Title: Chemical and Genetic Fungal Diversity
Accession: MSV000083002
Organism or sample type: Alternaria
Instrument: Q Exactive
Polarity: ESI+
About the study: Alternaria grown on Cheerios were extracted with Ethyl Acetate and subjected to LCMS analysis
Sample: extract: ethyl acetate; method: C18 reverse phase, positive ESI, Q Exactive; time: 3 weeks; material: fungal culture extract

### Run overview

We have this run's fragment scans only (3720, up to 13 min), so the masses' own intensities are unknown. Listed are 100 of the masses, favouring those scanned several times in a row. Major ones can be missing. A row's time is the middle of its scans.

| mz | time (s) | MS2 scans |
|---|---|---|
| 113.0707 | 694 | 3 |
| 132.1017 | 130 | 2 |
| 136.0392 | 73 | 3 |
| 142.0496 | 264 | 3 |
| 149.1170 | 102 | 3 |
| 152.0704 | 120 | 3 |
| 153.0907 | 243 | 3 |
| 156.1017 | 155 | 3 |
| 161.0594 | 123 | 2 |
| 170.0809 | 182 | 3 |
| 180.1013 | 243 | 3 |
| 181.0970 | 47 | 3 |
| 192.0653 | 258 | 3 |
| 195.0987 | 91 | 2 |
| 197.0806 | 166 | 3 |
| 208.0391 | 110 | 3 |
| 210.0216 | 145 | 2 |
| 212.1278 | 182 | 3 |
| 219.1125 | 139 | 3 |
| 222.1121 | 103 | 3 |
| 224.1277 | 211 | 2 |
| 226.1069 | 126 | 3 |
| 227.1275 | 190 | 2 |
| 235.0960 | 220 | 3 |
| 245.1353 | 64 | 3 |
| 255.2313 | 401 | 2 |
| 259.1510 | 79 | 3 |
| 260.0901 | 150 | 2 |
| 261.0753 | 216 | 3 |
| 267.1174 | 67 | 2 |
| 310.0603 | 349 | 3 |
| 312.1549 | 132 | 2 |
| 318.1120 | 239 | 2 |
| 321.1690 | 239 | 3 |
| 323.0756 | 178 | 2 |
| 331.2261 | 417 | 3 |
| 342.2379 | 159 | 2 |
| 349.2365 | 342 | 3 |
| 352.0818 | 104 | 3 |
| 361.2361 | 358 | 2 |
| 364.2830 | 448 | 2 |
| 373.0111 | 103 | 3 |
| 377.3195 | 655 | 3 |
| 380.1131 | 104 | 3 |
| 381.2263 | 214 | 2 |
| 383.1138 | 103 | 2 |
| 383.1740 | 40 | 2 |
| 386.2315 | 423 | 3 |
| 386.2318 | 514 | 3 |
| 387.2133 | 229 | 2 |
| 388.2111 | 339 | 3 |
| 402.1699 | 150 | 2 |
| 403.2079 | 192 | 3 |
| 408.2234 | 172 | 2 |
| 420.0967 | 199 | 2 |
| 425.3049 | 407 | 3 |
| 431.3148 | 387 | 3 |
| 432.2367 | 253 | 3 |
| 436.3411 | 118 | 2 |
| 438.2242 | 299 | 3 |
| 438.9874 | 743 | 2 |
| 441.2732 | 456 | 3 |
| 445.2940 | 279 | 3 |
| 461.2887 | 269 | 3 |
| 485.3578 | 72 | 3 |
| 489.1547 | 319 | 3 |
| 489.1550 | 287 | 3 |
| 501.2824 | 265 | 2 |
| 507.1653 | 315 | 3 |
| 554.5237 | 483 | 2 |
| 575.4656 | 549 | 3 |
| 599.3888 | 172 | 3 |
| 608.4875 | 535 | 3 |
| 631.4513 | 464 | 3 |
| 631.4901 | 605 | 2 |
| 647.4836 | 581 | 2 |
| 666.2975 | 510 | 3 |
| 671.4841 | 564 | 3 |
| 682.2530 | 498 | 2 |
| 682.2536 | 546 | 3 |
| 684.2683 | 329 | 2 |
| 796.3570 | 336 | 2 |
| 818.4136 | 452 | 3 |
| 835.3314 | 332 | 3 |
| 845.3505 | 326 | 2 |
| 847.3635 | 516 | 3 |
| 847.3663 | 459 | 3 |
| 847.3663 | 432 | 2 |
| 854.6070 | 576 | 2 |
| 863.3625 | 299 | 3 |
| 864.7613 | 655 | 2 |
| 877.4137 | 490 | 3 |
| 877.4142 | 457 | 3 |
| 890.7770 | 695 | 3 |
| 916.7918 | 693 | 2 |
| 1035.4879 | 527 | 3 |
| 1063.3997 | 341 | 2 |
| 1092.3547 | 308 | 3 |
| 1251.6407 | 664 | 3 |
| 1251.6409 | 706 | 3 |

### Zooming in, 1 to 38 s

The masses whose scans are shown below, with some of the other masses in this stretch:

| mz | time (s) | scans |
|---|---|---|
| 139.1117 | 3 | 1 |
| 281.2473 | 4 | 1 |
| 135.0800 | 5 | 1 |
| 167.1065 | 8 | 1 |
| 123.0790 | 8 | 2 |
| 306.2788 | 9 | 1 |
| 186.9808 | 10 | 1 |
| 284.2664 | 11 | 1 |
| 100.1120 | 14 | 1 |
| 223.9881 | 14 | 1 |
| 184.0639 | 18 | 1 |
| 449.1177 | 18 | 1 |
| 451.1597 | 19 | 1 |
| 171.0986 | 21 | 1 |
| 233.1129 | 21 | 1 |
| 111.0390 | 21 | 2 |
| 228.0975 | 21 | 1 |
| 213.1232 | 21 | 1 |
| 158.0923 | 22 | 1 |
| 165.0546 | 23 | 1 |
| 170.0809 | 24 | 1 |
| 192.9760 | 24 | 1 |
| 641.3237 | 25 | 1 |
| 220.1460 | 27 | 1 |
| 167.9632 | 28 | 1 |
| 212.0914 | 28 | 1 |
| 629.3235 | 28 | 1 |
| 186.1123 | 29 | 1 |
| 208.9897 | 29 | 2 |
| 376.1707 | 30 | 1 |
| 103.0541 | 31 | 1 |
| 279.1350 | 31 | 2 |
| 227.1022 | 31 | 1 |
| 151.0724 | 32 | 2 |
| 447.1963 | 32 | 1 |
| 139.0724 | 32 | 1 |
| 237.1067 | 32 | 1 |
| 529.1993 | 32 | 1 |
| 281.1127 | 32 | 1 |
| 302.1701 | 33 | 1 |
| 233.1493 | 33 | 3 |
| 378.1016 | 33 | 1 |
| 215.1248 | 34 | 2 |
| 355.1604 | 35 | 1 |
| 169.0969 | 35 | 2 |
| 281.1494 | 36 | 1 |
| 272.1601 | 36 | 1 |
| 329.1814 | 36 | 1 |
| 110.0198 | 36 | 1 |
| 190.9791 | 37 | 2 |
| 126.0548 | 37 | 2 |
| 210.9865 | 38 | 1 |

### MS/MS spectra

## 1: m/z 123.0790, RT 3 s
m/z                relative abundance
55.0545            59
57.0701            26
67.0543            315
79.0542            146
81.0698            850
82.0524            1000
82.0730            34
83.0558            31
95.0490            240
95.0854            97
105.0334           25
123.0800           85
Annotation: Ion formula C8H11O+; adduct and structure open. Estimated probability 0.92.
Annotated peaks:
55.0545 = C4H7+
67.0543 = C5H7+
79.0542 = C6H7+
81.0698 = C6H9+
95.0490 = C6H7O+
95.0854 = C7H11+
123.0800 = C8H11O+ (precursor)

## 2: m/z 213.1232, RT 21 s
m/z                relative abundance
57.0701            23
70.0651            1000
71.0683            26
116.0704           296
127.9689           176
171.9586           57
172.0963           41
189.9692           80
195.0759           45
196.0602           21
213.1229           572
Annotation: [M+H]+ of C10H16N2O3; probably Pro-Pro, O=C(O)C1CCCN1C(=O)C1CCCN1 or a near isomer. Estimated probability 0.72. Class: Carboxylic acids and derivatives.
Annotated peaks:
70.0651 = C4H8N+
116.0704 = C5H10NO2+
172.0963 = C8H14NO3+
213.1229 = C10H17N2O3+ (precursor)

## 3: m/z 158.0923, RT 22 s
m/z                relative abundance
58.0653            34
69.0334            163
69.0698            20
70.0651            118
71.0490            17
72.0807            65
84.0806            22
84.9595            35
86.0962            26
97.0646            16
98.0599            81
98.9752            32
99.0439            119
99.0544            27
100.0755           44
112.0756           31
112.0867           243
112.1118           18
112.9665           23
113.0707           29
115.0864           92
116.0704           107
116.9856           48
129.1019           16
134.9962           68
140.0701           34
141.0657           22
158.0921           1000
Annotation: Likely formula C6H11N3O2 ([M+H]+, ion C6H12N3O2+). Estimated probability 0.87.
Annotated peaks:
58.0653 = C3H8N+
69.0334 = C4H5O+
69.0698 = C5H9+
70.0651 = C4H8N+
71.0490 = C4H7O+
72.0807 = C4H10N+
84.0806 = C5H10N+
86.0962 = C5H12N+
98.0599 = C5H8NO+
99.0439 = C5H7O2+
99.0544 = C4H7N2O+
100.0755 = C5H10NO+
112.0867 = C5H10N3+
113.0707 = C5H9N2O+
115.0864 = C5H11N2O+
116.0704 = C5H10NO2+
141.0657 = C6H9N2O2+
158.0921 = C6H12N3O2+ (precursor)

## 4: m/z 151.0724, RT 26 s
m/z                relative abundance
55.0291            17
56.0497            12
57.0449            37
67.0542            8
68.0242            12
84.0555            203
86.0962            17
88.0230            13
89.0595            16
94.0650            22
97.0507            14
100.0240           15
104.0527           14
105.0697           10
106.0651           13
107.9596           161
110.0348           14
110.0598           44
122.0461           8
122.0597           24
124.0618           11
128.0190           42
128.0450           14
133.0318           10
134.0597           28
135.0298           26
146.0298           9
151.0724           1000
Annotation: Small ions: 122.0597 C7H8NO+, 110.0598 C6H8NO+, 110.0348 C4H4N3O+, 106.0651 C7H8N+, 97.0507 C3H5N4+, 94.0650 C6H8N+, 89.0595 C4H9O2+, 84.0555 C3H6N3+, 68.0242 C2H2N3+, 57.0449 C2H5N2+. Formula: undetermined. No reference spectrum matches.

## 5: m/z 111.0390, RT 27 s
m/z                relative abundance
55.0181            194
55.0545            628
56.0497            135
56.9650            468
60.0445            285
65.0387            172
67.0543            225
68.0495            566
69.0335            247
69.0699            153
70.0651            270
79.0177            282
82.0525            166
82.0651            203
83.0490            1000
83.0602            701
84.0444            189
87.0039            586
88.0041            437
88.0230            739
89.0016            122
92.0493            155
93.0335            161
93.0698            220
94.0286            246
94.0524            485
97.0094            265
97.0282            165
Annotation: Small ions: 60.0445 C2H6NO+. Formula: undetermined. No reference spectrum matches.

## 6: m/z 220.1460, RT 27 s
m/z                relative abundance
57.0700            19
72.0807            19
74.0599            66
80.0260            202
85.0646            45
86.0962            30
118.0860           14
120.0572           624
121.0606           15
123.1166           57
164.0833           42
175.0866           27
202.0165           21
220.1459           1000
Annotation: Likely formula C11H22ClNO ([M+H]+, ion C11H23ClNO+). Estimated probability 0.78. Class: Piperidines.
Annotated peaks:
74.0599 = C3H8NO+
80.0260 = C2H7ClN+
85.0646 = C5H9O+
86.0962 = C5H12N+
120.0572 = C5H11ClN+
123.1166 = C9H15+
164.0833 = C7H15ClNO+
220.1459 = C11H23ClNO+ (precursor)
Candidates for C11H22ClNO [M+H]+, with the chance of each:
CC1(C)CC(O)CC(C)(C)N1CCCl (in silico) (18%)
other (82%)

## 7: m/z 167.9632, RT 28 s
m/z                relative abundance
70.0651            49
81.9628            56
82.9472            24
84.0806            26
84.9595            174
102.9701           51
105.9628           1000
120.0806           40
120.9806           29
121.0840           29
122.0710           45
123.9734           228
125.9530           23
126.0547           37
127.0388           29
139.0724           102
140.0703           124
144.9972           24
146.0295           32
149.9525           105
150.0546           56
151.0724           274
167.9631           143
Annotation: Mass differences fit H2O to 149.9525, CO2 to 123.9734. Formula: undetermined. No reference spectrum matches.

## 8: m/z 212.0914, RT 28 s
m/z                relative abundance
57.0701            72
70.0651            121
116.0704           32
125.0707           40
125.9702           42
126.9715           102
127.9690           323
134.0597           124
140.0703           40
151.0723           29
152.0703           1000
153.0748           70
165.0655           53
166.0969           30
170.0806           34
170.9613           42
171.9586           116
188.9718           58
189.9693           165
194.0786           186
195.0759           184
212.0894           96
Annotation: Likely formula C10H13NO4 ([M+H]+, ion C10H14NO4+). Estimated probability 0.86.
Annotated peaks:
57.0701 = C4H9+
70.0651 = C4H8N+
134.0597 = C8H8NO+
152.0703 = C8H10NO2+
212.0894 = C10H14NO4+ (precursor)

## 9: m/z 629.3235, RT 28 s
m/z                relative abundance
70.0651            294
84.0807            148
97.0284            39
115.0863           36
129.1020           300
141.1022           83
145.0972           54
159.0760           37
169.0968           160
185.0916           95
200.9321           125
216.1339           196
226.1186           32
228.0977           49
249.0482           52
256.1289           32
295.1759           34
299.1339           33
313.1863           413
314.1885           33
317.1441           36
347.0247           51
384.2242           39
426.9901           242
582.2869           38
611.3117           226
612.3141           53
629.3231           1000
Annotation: Mass differences fit H2O to 611.3117. Ranked ion formulas (unconfirmed): C35H42FN6O4+ 0.84; C26H45N8O10+ 0.15. The first would be C35H41FN6O4 as [M+H]+. Under C35H42FN6O4+: fragment formulas: 611.3117 C35H40FN6O3+, 582.2869 C34H37FN5O3+, 317.1441 C21H18FN2+, 313.1863 C14H25N4O4+, 295.1759 C14H23N4O3+, 256.1289 C11H18N3O4+, 228.0977 C9H14N3O4+, 216.1339 C9H18N3O3+, 185.0916 C8H13N2O3+, 169.0968 C8H13N2O2+, 159.0760 C6H11N2O3+, 145.0972 C6H13N2O2+, 141.1022 C7H13N2O+, 129.1020 C6H13N2O+, 115.0863 C5H11N2O+, 97.0284 C5H5O2+, 84.0807 C5H10N+, 70.0651 C4H8N+. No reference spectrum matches.

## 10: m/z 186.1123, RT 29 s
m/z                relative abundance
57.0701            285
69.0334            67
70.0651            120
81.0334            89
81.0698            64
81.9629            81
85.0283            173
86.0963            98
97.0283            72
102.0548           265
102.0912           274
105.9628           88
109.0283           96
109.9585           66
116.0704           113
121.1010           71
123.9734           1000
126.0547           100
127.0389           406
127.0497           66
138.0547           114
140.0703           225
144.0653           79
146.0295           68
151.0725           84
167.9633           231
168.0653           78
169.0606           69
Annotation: Ion formula probably C9H16NO3+. Estimated probability 0.61.
Annotated peaks:
57.0701 = C4H9+
69.0334 = C4H5O+
70.0651 = C4H8N+
81.0334 = C5H5O+
81.0698 = C6H9+
85.0283 = C4H5O2+
86.0963 = C5H12N+
97.0283 = C5H5O2+
102.0548 = C4H8NO2+
102.0912 = C5H12NO+
109.0283 = C6H5O2+
116.0704 = C5H10NO2+
126.0547 = C6H8NO2+
127.0389 = C6H7O3+
138.0547 = C7H8NO2+
140.0703 = C7H10NO2+
144.0653 = C6H10NO3+

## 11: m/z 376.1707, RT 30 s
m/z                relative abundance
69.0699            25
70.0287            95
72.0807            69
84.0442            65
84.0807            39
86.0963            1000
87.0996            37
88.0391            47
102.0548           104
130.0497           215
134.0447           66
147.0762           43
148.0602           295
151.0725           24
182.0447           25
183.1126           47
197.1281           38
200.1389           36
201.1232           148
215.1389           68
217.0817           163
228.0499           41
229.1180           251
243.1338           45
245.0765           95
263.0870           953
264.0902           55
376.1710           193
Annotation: Tentatively Ile-Asp-Glu, CCC(C)C(N)C(=O)NC(CC(=O)O)C(=O)NC(CCC(=O)O)C(=O)O or a related isomer (C15H25N3O8, [M+H]+). Estimated probability 0.52. Class: Polypeptides.
Annotated peaks:
70.0287 = C3H4NO+
72.0807 = C4H10N+
84.0442 = C4H6NO+
86.0963 = C5H12N+
88.0391 = C3H6NO2+
102.0548 = C4H8NO2+
130.0497 = C5H8NO3+
134.0447 = C4H8NO4+
147.0762 = C5H11N2O3+
148.0602 = C5H10NO4+
183.1126 = C9H15N2O2+
201.1232 = C9H17N2O3+
215.1389 = C10H19N2O3+
217.0817 = C8H13N2O5+
228.0499 = C9H10NO6+
229.1180 = C10H17N2O4+
243.1338 = C11H19N2O4+
245.0765 = C9H13N2O6+
263.0870 = C9H15N2O7+
376.1710 = C15H26N3O8+ (precursor)
Candidates for C15H25N3O8 [M+H]+, with the chance of each:
Ile-Asp-Glu, CCC(C)C(N)C(=O)NC(CC(=O)O)C(=O)NC(CCC(=O)O)C(=O)O (38%)
Leu-Asp-Glu, CC(C)CC(N)C(=O)NC(CC(=O)O)C(=O)NC(CCC(=O)O)C(=O)O (5%)
other (57%)

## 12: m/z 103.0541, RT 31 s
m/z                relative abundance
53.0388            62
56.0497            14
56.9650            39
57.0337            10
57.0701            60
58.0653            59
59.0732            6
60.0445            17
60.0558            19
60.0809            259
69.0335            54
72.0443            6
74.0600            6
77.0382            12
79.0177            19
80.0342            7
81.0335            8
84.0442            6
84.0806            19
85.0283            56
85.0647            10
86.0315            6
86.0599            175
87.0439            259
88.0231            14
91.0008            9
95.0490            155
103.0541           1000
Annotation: Ion formula probably C8H7+. This spectrum alone may not be enough to confirm it.

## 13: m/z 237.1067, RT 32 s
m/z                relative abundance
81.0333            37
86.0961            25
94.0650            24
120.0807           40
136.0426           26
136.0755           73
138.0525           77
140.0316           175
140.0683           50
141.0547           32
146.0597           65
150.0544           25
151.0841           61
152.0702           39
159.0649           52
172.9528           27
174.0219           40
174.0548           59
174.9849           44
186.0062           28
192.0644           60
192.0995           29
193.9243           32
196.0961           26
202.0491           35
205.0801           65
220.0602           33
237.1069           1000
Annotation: Ion formula C7H14N6NaO2+; adduct and structure open. This ion alone may not settle the call.

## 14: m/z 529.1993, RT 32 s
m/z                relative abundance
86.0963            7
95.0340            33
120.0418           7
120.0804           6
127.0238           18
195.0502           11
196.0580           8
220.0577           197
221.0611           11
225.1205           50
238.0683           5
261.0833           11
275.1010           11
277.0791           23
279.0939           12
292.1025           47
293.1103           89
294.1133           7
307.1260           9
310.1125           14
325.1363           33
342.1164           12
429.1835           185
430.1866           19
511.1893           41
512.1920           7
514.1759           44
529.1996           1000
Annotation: Likely formula C21H34N2O12 ([M+Na]+, ion C21H34N2NaO12+). Estimated probability 0.86. Class: Carboxylic acids and derivatives.
Annotated peaks:
95.0340 = C2H7O4+
195.0502 = C6H11O7+
196.0580 = C7H11NNaO4+
220.0577 = C9H11NNaO4+
225.1205 = C9H18N2NaO3+
261.0833 = C11H14N2NaO4+
277.0791 = C11H14N2NaO5+
279.0939 = C11H16N2NaO5+
292.1025 = C11H18NO8+
293.1103 = C12H18N2NaO5+
307.1260 = C13H20N2NaO5+
310.1125 = C11H20NO9+
325.1363 = C13H22N2NaO6+
342.1164 = C13H21NNaO8+
429.1835 = C17H30N2NaO9+
511.1893 = C21H32N2NaO11+
514.1759 = C20H31N2NaO12+•
529.1996 = C21H34N2NaO12+ (precursor)

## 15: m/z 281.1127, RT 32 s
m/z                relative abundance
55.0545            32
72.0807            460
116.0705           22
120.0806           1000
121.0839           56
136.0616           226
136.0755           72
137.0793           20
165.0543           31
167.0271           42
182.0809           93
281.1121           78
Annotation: Ranked ion formulas (unconfirmed): C13H17N2O5+ 0.72. The first would be C13H16N2O5 as [M+H]+. Under C13H17N2O5+: assigned ions: 182.0809 C9H12NO3+, 136.0755 C8H10NO+, 120.0806 C8H10N+, 72.0807 C4H10N+. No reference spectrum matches.

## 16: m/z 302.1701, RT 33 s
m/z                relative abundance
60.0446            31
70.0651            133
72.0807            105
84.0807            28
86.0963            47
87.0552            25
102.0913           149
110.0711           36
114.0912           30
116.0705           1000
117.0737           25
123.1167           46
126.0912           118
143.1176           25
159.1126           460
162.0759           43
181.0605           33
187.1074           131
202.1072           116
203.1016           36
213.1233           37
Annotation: Tentatively Ser-Val-Pro, CC(C)C(NC(=O)C(N)CO)C(=O)N1CCCC1C(=O)O or a related isomer (C13H23N3O5, [M+H]+). Estimated probability 0.70. Class: Carboxylic acids and derivatives.
Annotated peaks:
70.0651 = C4H8N+
72.0807 = C4H10N+
86.0963 = C5H12N+
102.0913 = C5H12NO+
116.0705 = C5H10NO2+
123.1167 = C9H15+
126.0912 = C7H12NO+
159.1126 = C7H15N2O2+
162.0759 = C6H12NO4+
187.1074 = C8H15N2O3+
202.1072 = C9H16NO4+

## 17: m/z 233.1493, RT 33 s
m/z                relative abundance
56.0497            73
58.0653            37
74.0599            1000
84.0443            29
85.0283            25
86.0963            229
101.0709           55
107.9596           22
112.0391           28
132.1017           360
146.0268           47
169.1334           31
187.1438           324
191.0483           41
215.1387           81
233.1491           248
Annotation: Likely formula C10H20N2O4 ([M+H]+, ion C10H21N2O4+). Estimated probability 0.98. Class: Carboxylic acids and derivatives.
Annotated peaks:
56.0497 = C3H6N+
74.0599 = C3H8NO+
86.0963 = C5H12N+
101.0709 = C4H9N2O+
132.1017 = C6H14NO2+
187.1438 = C9H19N2O2+
215.1387 = C10H19N2O3+
233.1491 = C10H21N2O4+ (precursor)

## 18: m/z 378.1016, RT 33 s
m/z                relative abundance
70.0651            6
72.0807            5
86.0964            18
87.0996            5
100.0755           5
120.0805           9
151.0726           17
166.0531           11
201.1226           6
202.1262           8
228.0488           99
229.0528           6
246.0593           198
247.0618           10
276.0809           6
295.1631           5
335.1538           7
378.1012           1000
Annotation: Ion formula probably C13H17N5NaO7+. Estimated probability 0.62.
Annotated peaks:
86.0964 = C5H12N+
120.0805 = C8H10N+
151.0726 = C7H12NaO2+
228.0488 = C8H7N5NaO2+
246.0593 = C8H9N5NaO3+
378.1012 = C13H17N5NaO7+ (precursor)

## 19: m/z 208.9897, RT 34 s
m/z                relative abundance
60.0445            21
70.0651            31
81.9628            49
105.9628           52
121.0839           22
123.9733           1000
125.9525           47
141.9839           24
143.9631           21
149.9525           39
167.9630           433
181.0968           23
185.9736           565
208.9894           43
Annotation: Reads as inorganic or metal-containing ion. Estimated probability 0.80.

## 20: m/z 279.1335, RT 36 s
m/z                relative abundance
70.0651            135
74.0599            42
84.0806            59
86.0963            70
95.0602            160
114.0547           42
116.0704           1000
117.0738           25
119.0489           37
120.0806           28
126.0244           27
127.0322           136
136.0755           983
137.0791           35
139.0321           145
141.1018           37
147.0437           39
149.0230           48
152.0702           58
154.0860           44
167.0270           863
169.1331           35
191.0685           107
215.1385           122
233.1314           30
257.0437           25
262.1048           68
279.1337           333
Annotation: [M+H]+ of C14H18N2O4; probably tyrosyl-proline, NC(Cc1ccc(O)cc1)C(=O)N1CCCC1C(=O)O or a near isomer. Estimated probability 0.75. Class: Carboxylic acids and derivatives.
Annotated peaks:
70.0651 = C4H8N+
74.0599 = C3H8NO+
84.0806 = C5H10N+
86.0963 = C5H12N+
95.0602 = C5H7N2+
114.0547 = C5H8NO2+
116.0704 = C5H10NO2+
136.0755 = C8H10NO+
149.0230 = C8H5O3+
152.0702 = C8H10NO2+
154.0860 = C8H12NO2+
279.1337 = C14H19N2O4+ (precursor)
Candidates for C14H18N2O4 [M+H]+, with the chance of each:
tyrosyl-proline, NC(Cc1ccc(O)cc1)C(=O)N1CCCC1C(=O)O (43%)
NC(Cc1cccc(O)c1)C(=O)N1CCCC1C(=O)O (in silico) (3%)
other (54%)

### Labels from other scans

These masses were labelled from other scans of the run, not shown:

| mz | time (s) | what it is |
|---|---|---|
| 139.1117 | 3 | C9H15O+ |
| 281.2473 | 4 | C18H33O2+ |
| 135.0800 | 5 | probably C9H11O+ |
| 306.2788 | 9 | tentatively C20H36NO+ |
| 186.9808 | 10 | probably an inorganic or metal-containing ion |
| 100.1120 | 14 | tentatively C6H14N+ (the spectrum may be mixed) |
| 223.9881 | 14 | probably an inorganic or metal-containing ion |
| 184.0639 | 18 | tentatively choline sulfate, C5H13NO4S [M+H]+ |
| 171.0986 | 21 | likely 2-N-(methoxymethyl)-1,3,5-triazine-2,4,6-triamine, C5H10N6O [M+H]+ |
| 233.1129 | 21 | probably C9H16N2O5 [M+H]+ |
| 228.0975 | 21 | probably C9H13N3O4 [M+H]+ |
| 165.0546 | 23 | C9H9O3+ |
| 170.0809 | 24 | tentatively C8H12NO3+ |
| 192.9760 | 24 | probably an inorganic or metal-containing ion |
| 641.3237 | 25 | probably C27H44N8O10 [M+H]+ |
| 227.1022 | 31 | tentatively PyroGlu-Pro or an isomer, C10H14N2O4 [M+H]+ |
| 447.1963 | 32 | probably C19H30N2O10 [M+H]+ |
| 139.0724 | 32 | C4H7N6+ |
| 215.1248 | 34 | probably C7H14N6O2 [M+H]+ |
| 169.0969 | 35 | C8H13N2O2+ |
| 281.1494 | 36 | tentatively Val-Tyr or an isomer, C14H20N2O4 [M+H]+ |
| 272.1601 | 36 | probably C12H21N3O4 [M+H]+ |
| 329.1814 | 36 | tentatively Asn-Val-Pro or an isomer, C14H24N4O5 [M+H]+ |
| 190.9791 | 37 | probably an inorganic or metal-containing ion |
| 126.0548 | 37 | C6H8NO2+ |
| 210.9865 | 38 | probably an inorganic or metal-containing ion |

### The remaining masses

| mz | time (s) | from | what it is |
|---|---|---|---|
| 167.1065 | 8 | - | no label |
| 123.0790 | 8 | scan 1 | C8H11O+ |
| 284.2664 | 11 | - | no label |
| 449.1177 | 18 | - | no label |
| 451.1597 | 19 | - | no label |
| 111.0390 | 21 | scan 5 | no label |
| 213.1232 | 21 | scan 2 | likely Pro-Pro or an isomer, C10H16N2O3 [M+H]+ |
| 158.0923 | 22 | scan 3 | probably C6H11N3O2 [M+H]+ |
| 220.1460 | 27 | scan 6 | probably C11H22ClNO [M+H]+ |
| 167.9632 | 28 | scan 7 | no label |
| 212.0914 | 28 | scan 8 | probably C10H13NO4 [M+H]+ |
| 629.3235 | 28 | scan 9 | no label |
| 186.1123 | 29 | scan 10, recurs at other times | tentatively C9H16NO3+ (perhaps background, or a peak's tail) |
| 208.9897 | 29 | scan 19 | probably an inorganic or metal-containing ion |
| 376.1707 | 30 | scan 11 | tentatively Ile-Asp-Glu or an isomer, C15H25N3O8 [M+H]+ |
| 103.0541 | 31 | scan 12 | tentatively C8H7+ |
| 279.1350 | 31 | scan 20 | likely tyrosyl-proline or an isomer, C14H18N2O4 [M+H]+ |
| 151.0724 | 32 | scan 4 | no label |
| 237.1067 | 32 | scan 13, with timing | probably [M+Na]+ of the molecule that gives 215.1248 (C7H14N6O2) |
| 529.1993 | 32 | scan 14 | probably C21H34N2O12 [M+Na]+ |
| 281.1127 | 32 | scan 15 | no label |
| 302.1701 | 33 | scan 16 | tentatively Ser-Val-Pro or an isomer, C13H23N3O5 [M+H]+ |
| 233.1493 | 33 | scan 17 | probably C10H20N2O4 [M+H]+ |
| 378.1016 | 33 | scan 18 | tentatively C13H17N5NaO7+ |
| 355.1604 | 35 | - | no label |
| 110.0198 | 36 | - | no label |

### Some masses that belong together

- At 34 s, 2 masses probably come from one molecule, C7H14N6O2: 215.1248 [M+H]+ and 237.1067 [M+Na]+.